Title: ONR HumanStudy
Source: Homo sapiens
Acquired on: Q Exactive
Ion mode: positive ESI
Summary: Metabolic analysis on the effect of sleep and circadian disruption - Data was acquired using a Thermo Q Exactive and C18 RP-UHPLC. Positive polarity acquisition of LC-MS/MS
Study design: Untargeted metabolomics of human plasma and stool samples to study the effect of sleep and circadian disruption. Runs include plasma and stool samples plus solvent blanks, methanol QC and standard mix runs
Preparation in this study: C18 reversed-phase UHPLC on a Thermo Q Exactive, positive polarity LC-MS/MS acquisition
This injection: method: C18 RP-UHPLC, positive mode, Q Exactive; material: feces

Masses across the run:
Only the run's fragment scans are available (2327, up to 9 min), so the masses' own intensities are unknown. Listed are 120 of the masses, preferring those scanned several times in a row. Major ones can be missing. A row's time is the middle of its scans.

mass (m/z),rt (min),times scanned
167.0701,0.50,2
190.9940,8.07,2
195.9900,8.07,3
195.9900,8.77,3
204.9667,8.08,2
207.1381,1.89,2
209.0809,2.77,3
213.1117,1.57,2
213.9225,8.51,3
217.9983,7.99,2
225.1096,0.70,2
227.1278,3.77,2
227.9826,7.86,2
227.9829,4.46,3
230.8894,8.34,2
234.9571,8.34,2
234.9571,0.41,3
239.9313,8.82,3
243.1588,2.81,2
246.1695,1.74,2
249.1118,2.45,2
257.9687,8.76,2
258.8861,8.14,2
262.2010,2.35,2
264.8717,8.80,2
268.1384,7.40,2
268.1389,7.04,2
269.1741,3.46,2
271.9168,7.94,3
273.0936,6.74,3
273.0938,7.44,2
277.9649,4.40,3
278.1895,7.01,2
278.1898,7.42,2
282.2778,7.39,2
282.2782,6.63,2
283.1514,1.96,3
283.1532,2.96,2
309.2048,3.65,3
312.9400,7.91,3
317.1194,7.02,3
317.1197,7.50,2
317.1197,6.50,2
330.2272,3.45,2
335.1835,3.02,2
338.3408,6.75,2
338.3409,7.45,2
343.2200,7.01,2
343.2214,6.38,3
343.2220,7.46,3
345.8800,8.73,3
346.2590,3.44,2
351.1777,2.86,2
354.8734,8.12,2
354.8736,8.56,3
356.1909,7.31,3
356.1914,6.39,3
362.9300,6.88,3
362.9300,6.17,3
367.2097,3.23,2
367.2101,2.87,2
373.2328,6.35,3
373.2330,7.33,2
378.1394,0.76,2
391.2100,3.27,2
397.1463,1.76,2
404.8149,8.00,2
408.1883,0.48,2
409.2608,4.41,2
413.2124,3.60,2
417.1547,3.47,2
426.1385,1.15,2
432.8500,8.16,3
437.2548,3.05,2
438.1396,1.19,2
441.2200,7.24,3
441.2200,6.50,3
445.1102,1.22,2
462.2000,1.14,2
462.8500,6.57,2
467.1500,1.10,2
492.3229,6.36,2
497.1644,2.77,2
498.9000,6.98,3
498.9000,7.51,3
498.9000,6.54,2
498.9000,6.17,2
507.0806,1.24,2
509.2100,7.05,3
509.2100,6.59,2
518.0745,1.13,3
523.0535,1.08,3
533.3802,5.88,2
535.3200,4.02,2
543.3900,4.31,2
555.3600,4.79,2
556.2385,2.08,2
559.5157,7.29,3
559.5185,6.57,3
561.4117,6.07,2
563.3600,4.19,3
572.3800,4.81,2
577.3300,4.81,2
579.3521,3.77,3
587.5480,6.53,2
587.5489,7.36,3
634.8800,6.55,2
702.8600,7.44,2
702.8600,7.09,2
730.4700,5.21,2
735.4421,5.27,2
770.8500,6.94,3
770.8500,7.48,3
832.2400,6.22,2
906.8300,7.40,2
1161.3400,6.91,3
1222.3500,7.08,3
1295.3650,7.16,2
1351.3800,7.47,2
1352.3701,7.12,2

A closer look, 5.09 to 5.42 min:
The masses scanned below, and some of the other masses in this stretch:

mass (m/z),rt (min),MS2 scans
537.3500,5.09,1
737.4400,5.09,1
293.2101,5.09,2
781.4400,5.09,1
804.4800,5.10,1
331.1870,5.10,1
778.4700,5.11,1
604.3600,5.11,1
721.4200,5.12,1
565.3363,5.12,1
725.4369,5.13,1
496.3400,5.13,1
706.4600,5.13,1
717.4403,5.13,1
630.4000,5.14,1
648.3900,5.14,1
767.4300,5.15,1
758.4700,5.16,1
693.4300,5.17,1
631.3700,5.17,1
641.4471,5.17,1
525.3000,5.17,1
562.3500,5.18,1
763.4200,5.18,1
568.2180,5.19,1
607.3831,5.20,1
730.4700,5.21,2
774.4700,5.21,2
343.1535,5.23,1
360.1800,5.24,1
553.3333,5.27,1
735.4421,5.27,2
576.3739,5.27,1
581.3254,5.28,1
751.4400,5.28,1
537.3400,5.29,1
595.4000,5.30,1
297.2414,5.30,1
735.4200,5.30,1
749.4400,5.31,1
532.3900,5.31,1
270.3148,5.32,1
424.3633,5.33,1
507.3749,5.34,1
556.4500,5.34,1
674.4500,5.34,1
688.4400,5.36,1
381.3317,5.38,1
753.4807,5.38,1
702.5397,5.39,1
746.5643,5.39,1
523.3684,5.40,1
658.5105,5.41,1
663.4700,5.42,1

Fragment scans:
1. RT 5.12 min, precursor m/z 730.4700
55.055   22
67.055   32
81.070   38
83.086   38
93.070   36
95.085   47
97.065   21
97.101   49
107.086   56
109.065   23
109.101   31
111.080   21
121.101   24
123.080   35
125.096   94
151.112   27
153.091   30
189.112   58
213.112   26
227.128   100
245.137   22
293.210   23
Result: By mass alone: 121.101 C9H13+, 109.101 C8H13+, 107.086 C8H11+, 97.101 C7H13+, 93.070 C7H9+, 83.086 C6H11+, 81.070 C6H9+, 67.055 C5H7+, 55.055 C4H7+. Candidate ion formulas, none certain: C38H68NO12+ 0.13; C45H64NO7+ 0.09.

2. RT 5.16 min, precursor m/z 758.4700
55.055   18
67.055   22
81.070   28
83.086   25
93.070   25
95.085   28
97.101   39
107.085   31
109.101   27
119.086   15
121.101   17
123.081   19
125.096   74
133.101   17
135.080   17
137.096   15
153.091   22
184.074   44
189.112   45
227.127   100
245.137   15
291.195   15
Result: By mass alone: 121.101 C9H13+, 119.086 C9H11+, 109.101 C8H13+, 107.085 C8H11+, 97.101 C7H13+, 95.085 C7H11+, 83.086 C6H11+, 81.070 C6H9+, 67.055 C5H7+, 55.055 C4H7+. Candidate ion formulas, none certain: C39H68NO13+ 0.10.

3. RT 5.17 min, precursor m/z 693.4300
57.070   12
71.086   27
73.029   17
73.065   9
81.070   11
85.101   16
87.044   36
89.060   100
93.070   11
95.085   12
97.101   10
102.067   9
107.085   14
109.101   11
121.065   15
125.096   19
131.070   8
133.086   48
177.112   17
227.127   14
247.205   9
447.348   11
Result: By mass alone: 109.101 C8H13+, 97.101 C7H13+, 89.060 C4H9O2+, 87.044 C4H7O2+, 85.101 C6H13+, 81.070 C6H9+, 73.029 C3H5O2+, 71.086 C5H11+, 57.070 C4H9+.

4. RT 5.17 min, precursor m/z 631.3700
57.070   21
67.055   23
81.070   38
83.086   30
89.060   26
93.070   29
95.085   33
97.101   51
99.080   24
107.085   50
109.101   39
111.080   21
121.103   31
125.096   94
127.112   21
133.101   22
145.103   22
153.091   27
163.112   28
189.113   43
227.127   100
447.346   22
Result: Ion formula C32H55O12+; adduct and structure open. This ion alone may not settle the call. (p = 0.90).
Peak assignments:
447.346 C28H47O4+
227.127 C12H19O4+
189.113 C9H17O4+
163.112 C11H15O+
153.091 C9H13O2+
133.101 C10H13+
127.112 C8H15O+
121.103 C9H13+
111.080 C7H11O+
109.101 C8H13+
107.085 C8H11+
99.080 C6H11O+
97.101 C7H13+
95.085 C7H11+
93.070 C7H9+
89.060 C4H9O2+
83.086 C6H11+
81.070 C6H9+
67.055 C5H7+
57.070 C4H9+

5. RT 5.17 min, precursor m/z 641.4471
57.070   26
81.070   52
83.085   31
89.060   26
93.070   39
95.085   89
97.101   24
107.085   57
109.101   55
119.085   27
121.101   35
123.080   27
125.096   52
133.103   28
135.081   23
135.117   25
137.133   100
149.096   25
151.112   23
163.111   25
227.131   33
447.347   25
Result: Best ion formula, uncertain: C32H65O12+. This ion alone may not settle the call. (p = 0.53).
Peak assignments:
163.111 C11H15O+
151.112 C10H15O+
149.096 C10H13O+
137.133 C10H17+
135.117 C10H15+
135.081 C9H11O+
121.101 C9H13+
119.085 C9H11+
109.101 C8H13+
107.085 C8H11+
97.101 C7H13+
95.085 C7H11+
93.070 C7H9+
89.060 C4H9O2+
83.085 C6H11+
81.070 C6H9+
57.070 C4H9+

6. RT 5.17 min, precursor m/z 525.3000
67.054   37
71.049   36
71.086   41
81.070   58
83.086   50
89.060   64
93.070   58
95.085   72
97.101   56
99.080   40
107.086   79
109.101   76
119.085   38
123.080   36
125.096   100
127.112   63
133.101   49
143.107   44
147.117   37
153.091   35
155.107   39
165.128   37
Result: By mass alone: 133.101 C10H13+, 119.085 C9H11+, 109.101 C8H13+, 107.086 C8H11+, 97.101 C7H13+, 93.070 C7H9+, 89.060 C4H9O2+, 83.086 C6H11+, 81.070 C6H9+, 71.086 C5H11+, 67.054 C5H7+.

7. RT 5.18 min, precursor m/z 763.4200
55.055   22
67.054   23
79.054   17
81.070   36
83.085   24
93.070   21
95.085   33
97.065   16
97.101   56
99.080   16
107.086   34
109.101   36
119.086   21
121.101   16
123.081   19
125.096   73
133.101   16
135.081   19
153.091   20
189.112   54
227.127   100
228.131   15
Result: By mass alone: 133.101 C10H13+, 121.101 C9H13+, 119.086 C9H11+, 109.101 C8H13+, 107.086 C8H11+, 97.101 C7H13+, 95.085 C7H11+, 83.085 C6H11+, 81.070 C6H9+, 79.054 C6H7+, 67.054 C5H7+, 55.055 C4H7+.

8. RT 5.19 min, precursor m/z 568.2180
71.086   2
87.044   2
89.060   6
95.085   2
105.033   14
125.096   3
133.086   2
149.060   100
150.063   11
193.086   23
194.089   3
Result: Ion C30H34NO10+, likely [M+NH4]+ of C30H30O10; structure open. (p = 0.90).
Peak assignments:
193.086 C11H13O3+
149.060 C9H9O2+
105.033 C7H5O+
89.060 C4H9O2+
Possible structures for C30H30O10 [M+NH4]+ (probability):
18% O=C(OCCOCCOC(=O)c1ccccc1C(=O)OCCOCCOC(=O)c1ccccc1)c1ccccc1 (in silico)
82% not listed

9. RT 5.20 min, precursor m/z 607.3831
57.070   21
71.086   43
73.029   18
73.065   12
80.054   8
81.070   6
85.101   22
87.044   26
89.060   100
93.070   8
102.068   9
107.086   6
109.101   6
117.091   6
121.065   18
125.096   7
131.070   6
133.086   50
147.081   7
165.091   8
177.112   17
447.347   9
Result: Best ion formula, uncertain: C30H51N6O7+. This spectrum alone may not be enough to confirm it. (p = 0.56).
Peak assignments:
165.091 C10H13O2+
147.081 C10H11O+
131.070 C6H11O3+
121.065 C8H9O+
117.091 C6H13O2+
109.101 C8H13+
107.086 C8H11+
93.070 C7H9+
87.044 C4H7O2+
85.101 C6H13+
81.070 C6H9+
73.065 C4H9O+
73.029 C3H5O2+
71.086 C5H11+
57.070 C4H9+
Possible structures for C30H50N6O7 [M+H]+ (probability):
34% CC(C)C(NC(=O)C1CCCN1)C(=O)NC(C(=O)NC(C(=O)N1CCCC1C(=O)N1CCCC1C(=O)O)C(C)C)C(C)C
66% not listed

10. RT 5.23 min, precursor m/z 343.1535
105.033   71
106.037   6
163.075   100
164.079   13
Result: Tentatively Di(propylene glycol) dibenzoate, CC(COCC(C)OC(=O)c1ccccc1)OC(=O)c1ccccc1 (C20H22O5, [M+H]+). (p = 0.61).
Peak assignments:
163.075 C10H11O2+
105.033 C7H5O+
Possible structures for C20H22O5 [M+H]+ (probability):
61% Di(propylene glycol) dibenzoate, CC(COCC(C)OC(=O)c1ccccc1)OC(=O)c1ccccc1
11% 2-(2-benzoyloxypropoxy)propyl benzoate, CC(COC(=O)c1ccccc1)OCC(C)OC(=O)c1ccccc1
10% 3-(3-benzoyloxypropoxy)propyl benzoate, O=C(OCCCOCCCOC(=O)c1ccccc1)c1ccccc1
9% 2-(1-benzoyloxypropan-2-yloxy)propyl benzoate, CC(COC(=O)c1ccccc1)OC(C)COC(=O)c1ccccc1
9% not listed

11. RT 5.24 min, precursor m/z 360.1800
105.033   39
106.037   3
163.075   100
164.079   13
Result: Appears at about the same time as scan 10, and together they fit one molecule, C20H22O5, as [M+H]+ there and [M+NH4]+ here. Tentatively Di(propylene glycol) dibenzoate, CC(COCC(C)OC(=O)c1ccccc1)OC(=O)c1ccccc1 (C20H22O5, [M+NH4]+). (p = 0.63).
Peak assignments:
163.075 C10H11O2+
105.033 C7H5O+
Possible structures for C20H22O5 [M+NH4]+ (probability):
63% Di(propylene glycol) dibenzoate, CC(COCC(C)OC(=O)c1ccccc1)OC(=O)c1ccccc1
14% 2-(2-benzoyloxypropoxy)propyl benzoate, CC(COC(=O)c1ccccc1)OCC(C)OC(=O)c1ccccc1
6% 2-(1-benzoyloxypropan-2-yloxy)propyl benzoate, CC(COC(=O)c1ccccc1)OC(C)COC(=O)c1ccccc1
4% 3-(3-benzoyloxypropoxy)propyl benzoate, O=C(OCCCOCCCOC(=O)c1ccccc1)c1ccccc1
13% not listed

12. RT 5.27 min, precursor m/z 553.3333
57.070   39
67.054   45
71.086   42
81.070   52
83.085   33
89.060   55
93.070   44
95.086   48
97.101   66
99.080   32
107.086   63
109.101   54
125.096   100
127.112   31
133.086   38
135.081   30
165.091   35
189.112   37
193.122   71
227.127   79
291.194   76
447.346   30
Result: Best ion formula, uncertain: C28H50NaO9+.
Peak assignments:
447.346 C26H48NaO4+
193.122 C12H17O2+
189.112 C9H17O4+
165.091 C10H13O2+
135.081 C9H11O+
133.086 C6H13O3+
127.112 C8H15O+
109.101 C8H13+
107.086 C8H11+
99.080 C6H11O+
97.101 C7H13+
95.086 C7H11+
93.070 C7H9+
89.060 C4H9O2+
83.085 C6H11+
81.070 C6H9+
71.086 C5H11+
67.054 C5H7+
57.070 C4H9+

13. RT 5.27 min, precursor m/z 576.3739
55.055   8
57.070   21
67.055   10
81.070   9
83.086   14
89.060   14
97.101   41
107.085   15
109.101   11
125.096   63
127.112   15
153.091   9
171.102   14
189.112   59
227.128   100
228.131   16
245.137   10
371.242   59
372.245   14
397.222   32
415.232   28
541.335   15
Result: Best ion formula, uncertain: C29H54NO10+.
Peak assignments:
541.335 C29H49O9+ (loss of H2O + NH3)
415.232 C21H35O8+
371.242 C20H35O6+
245.137 C12H21O5+
227.128 C12H19O4+
189.112 C9H17O4+
171.102 C9H15O3+
153.091 C9H13O2+
127.112 C8H15O+
109.101 C8H13+
107.085 C8H11+
97.101 C7H13+
89.060 C4H9O2+
83.086 C6H11+
81.070 C6H9+
67.055 C5H7+
57.070 C4H9+
55.055 C4H7+

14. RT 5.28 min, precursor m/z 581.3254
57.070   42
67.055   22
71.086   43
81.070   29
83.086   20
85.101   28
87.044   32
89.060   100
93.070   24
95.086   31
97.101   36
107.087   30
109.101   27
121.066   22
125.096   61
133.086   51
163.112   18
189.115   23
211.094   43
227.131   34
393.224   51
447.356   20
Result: Best ion formula, uncertain: C29H50NaO10+.
Peak assignments:
211.094 C9H16NaO4+
163.112 C11H15O+
133.086 C6H13O3+
121.066 C8H9O+
109.101 C8H13+
107.087 C8H11+
97.101 C7H13+
95.086 C7H11+
93.070 C7H9+
89.060 C4H9O2+
87.044 C4H7O2+
85.101 C6H13+
83.086 C6H11+
81.070 C6H9+
71.086 C5H11+
67.055 C5H7+
57.070 C4H9+

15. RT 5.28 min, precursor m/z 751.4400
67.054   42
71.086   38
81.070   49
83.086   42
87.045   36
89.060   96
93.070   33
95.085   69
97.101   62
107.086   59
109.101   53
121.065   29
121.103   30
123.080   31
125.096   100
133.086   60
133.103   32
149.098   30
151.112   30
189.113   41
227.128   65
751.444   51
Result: By mass alone: 109.101 C8H13+, 107.086 C8H11+, 97.101 C7H13+, 93.070 C7H9+, 89.060 C4H9O2+, 87.045 C4H7O2+, 83.086 C6H11+, 81.070 C6H9+, 71.086 C5H11+, 67.054 C5H7+.

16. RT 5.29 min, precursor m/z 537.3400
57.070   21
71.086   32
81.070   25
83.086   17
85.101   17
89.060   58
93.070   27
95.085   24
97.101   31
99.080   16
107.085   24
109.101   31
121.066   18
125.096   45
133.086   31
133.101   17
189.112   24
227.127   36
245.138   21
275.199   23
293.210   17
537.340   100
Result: Best ion formula, uncertain: C28H50NaO8+.
Peak assignments:
537.340 precursor
189.112 C9H17O4+
133.101 C10H13+
121.066 C8H9O+
109.101 C8H13+
107.085 C8H11+
99.080 C6H11O+
97.101 C7H13+
95.085 C7H11+
93.070 C7H9+
85.101 C6H13+
83.086 C6H11+
81.070 C6H9+
71.086 C5H11+
57.070 C4H9+

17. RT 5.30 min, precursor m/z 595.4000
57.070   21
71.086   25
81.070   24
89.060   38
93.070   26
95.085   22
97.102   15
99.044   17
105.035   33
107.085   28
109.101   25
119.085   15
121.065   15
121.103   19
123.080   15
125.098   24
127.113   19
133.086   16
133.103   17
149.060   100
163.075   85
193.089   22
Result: By mass alone: 109.101 C8H13+, 97.102 C7H13+, 95.085 C7H11+, 93.070 C7H9+, 89.060 C4H9O2+, 81.070 C6H9+, 71.086 C5H11+, 57.070 C4H9+.

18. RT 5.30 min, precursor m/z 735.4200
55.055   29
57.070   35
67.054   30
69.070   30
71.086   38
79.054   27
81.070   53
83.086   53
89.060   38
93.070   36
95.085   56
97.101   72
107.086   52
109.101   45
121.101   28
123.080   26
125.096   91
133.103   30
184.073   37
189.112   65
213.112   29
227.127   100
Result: By mass alone: 121.101 C9H13+, 109.101 C8H13+, 107.086 C8H11+, 97.101 C7H13+, 93.070 C7H9+, 89.060 C4H9O2+, 83.086 C6H11+, 81.070 C6H9+, 79.054 C6H7+, 71.086 C5H11+, 69.070 C5H9+, 67.054 C5H7+, 57.070 C4H9+, 55.055 C4H7+.

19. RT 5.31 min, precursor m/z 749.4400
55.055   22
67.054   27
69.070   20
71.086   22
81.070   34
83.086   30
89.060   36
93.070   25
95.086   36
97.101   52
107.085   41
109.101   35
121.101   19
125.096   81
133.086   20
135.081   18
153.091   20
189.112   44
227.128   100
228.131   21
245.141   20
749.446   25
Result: By mass alone: 121.101 C9H13+, 109.101 C8H13+, 107.085 C8H11+, 97.101 C7H13+, 95.086 C7H11+, 93.070 C7H9+, 89.060 C4H9O2+, 83.086 C6H11+, 81.070 C6H9+, 71.086 C5H11+, 69.070 C5H9+, 67.054 C5H7+, 55.055 C4H7+.

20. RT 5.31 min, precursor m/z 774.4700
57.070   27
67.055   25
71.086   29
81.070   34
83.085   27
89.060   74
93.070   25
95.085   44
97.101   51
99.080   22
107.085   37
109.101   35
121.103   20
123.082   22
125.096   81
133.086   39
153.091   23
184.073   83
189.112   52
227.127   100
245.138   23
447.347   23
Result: By mass alone: 121.103 C9H13+, 109.101 C8H13+, 97.101 C7H13+, 95.085 C7H11+, 89.060 C4H9O2+, 83.085 C6H11+, 81.070 C6H9+, 71.086 C5H11+, 67.055 C5H7+, 57.070 C4H9+.

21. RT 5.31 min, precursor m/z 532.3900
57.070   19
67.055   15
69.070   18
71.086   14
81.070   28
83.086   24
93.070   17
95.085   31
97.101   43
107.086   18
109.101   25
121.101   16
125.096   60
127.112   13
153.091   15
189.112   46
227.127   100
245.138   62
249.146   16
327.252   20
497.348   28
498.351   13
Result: Best ion formula, uncertain: C28H54NO8+.
Peak assignments:
497.348 C28H49O7+ (loss of H2O + NH3)
327.252 C19H35O4+
249.146 C15H21O3+
245.138 C12H21O5+
227.127 C12H19O4+
189.112 C9H17O4+
153.091 C9H13O2+
127.112 C8H15O+
121.101 C9H13+
109.101 C8H13+
107.086 C8H11+
97.101 C7H13+
95.085 C7H11+
93.070 C7H9+
83.086 C6H11+
81.070 C6H9+
71.086 C5H11+
69.070 C5H9+
67.055 C5H7+
57.070 C4H9+

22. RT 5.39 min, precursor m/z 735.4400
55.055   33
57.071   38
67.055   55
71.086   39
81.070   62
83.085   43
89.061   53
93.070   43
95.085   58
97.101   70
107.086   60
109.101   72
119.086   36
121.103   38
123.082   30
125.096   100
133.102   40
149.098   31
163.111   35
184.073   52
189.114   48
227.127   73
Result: By mass alone: 133.102 C10H13+, 121.103 C9H13+, 119.086 C9H11+, 109.101 C8H13+, 107.086 C8H11+, 97.101 C7H13+, 93.070 C7H9+, 89.061 C4H9O2+, 83.085 C6H11+, 81.070 C6H9+, 71.086 C5H11+, 67.055 C5H7+, 57.071 C4H9+, 55.055 C4H7+.

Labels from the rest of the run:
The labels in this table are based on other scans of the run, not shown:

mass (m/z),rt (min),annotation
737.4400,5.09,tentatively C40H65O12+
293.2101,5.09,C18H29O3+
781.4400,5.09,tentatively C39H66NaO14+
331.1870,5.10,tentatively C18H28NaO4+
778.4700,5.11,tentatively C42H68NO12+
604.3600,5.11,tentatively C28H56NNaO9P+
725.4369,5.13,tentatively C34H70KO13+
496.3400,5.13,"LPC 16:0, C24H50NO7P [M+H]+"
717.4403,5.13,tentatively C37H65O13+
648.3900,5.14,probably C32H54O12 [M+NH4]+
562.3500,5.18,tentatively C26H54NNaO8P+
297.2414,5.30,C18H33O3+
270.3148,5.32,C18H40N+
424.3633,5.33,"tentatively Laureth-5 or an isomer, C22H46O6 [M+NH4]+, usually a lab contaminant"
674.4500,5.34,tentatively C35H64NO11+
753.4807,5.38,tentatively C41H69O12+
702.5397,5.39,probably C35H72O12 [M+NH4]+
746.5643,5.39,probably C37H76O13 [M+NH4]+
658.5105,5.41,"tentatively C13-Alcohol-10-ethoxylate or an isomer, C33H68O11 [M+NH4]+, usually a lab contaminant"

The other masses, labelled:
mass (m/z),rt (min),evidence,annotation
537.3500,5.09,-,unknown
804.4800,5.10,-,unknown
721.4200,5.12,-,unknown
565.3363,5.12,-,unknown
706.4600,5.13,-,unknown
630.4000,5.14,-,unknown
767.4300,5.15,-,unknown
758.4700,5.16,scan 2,unknown
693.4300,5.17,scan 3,unknown
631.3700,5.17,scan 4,probably C32H55O12+
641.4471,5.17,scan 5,tentatively C32H65O12+
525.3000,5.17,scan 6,unknown
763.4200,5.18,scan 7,unknown
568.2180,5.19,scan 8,probably C30H30O10 [M+NH4]+
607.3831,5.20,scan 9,tentatively C30H51N6O7+
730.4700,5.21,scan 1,unknown
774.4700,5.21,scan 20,unknown
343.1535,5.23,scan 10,"tentatively Di(propylene glycol) dibenzoate, C20H22O5 [M+H]+, usually a lab contaminant"
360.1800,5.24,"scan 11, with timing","probably [M+NH4]+ of the molecule that gives 343.1535 (tentatively Di(propylene glycol) dibenzoate), usually a lab contaminant"
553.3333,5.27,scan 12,tentatively C28H50NaO9+
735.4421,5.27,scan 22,unknown
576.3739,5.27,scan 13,tentatively C29H54NO10+
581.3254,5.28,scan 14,tentatively C29H50NaO10+
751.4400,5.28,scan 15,unknown
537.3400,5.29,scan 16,tentatively C28H50NaO8+
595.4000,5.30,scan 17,unknown
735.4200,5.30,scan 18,unknown
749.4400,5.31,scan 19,unknown
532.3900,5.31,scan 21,tentatively C28H54NO8+
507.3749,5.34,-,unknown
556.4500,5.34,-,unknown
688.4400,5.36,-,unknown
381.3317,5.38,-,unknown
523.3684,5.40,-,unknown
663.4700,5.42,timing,"probably [M+Na]+ of the molecule that gives 658.5105 (tentatively C13-Alcohol-10-ethoxylate or an isomer), usually a lab contaminant"

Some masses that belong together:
- At 5.23 min, 2 masses probably come from one molecule, tentatively Di(propylene glycol) dibenzoate (C20H22O5), usually a lab contaminant: 343.1535 [M+H]+ and 360.1800 [M+NH4]+.
- At 5.41 min, 2 masses probably come from one molecule, tentatively C13-Alcohol-10-ethoxylate or an isomer (C33H68O11), usually a lab contaminant: 658.5105 [M+NH4]+ and 663.4700 [M+Na]+.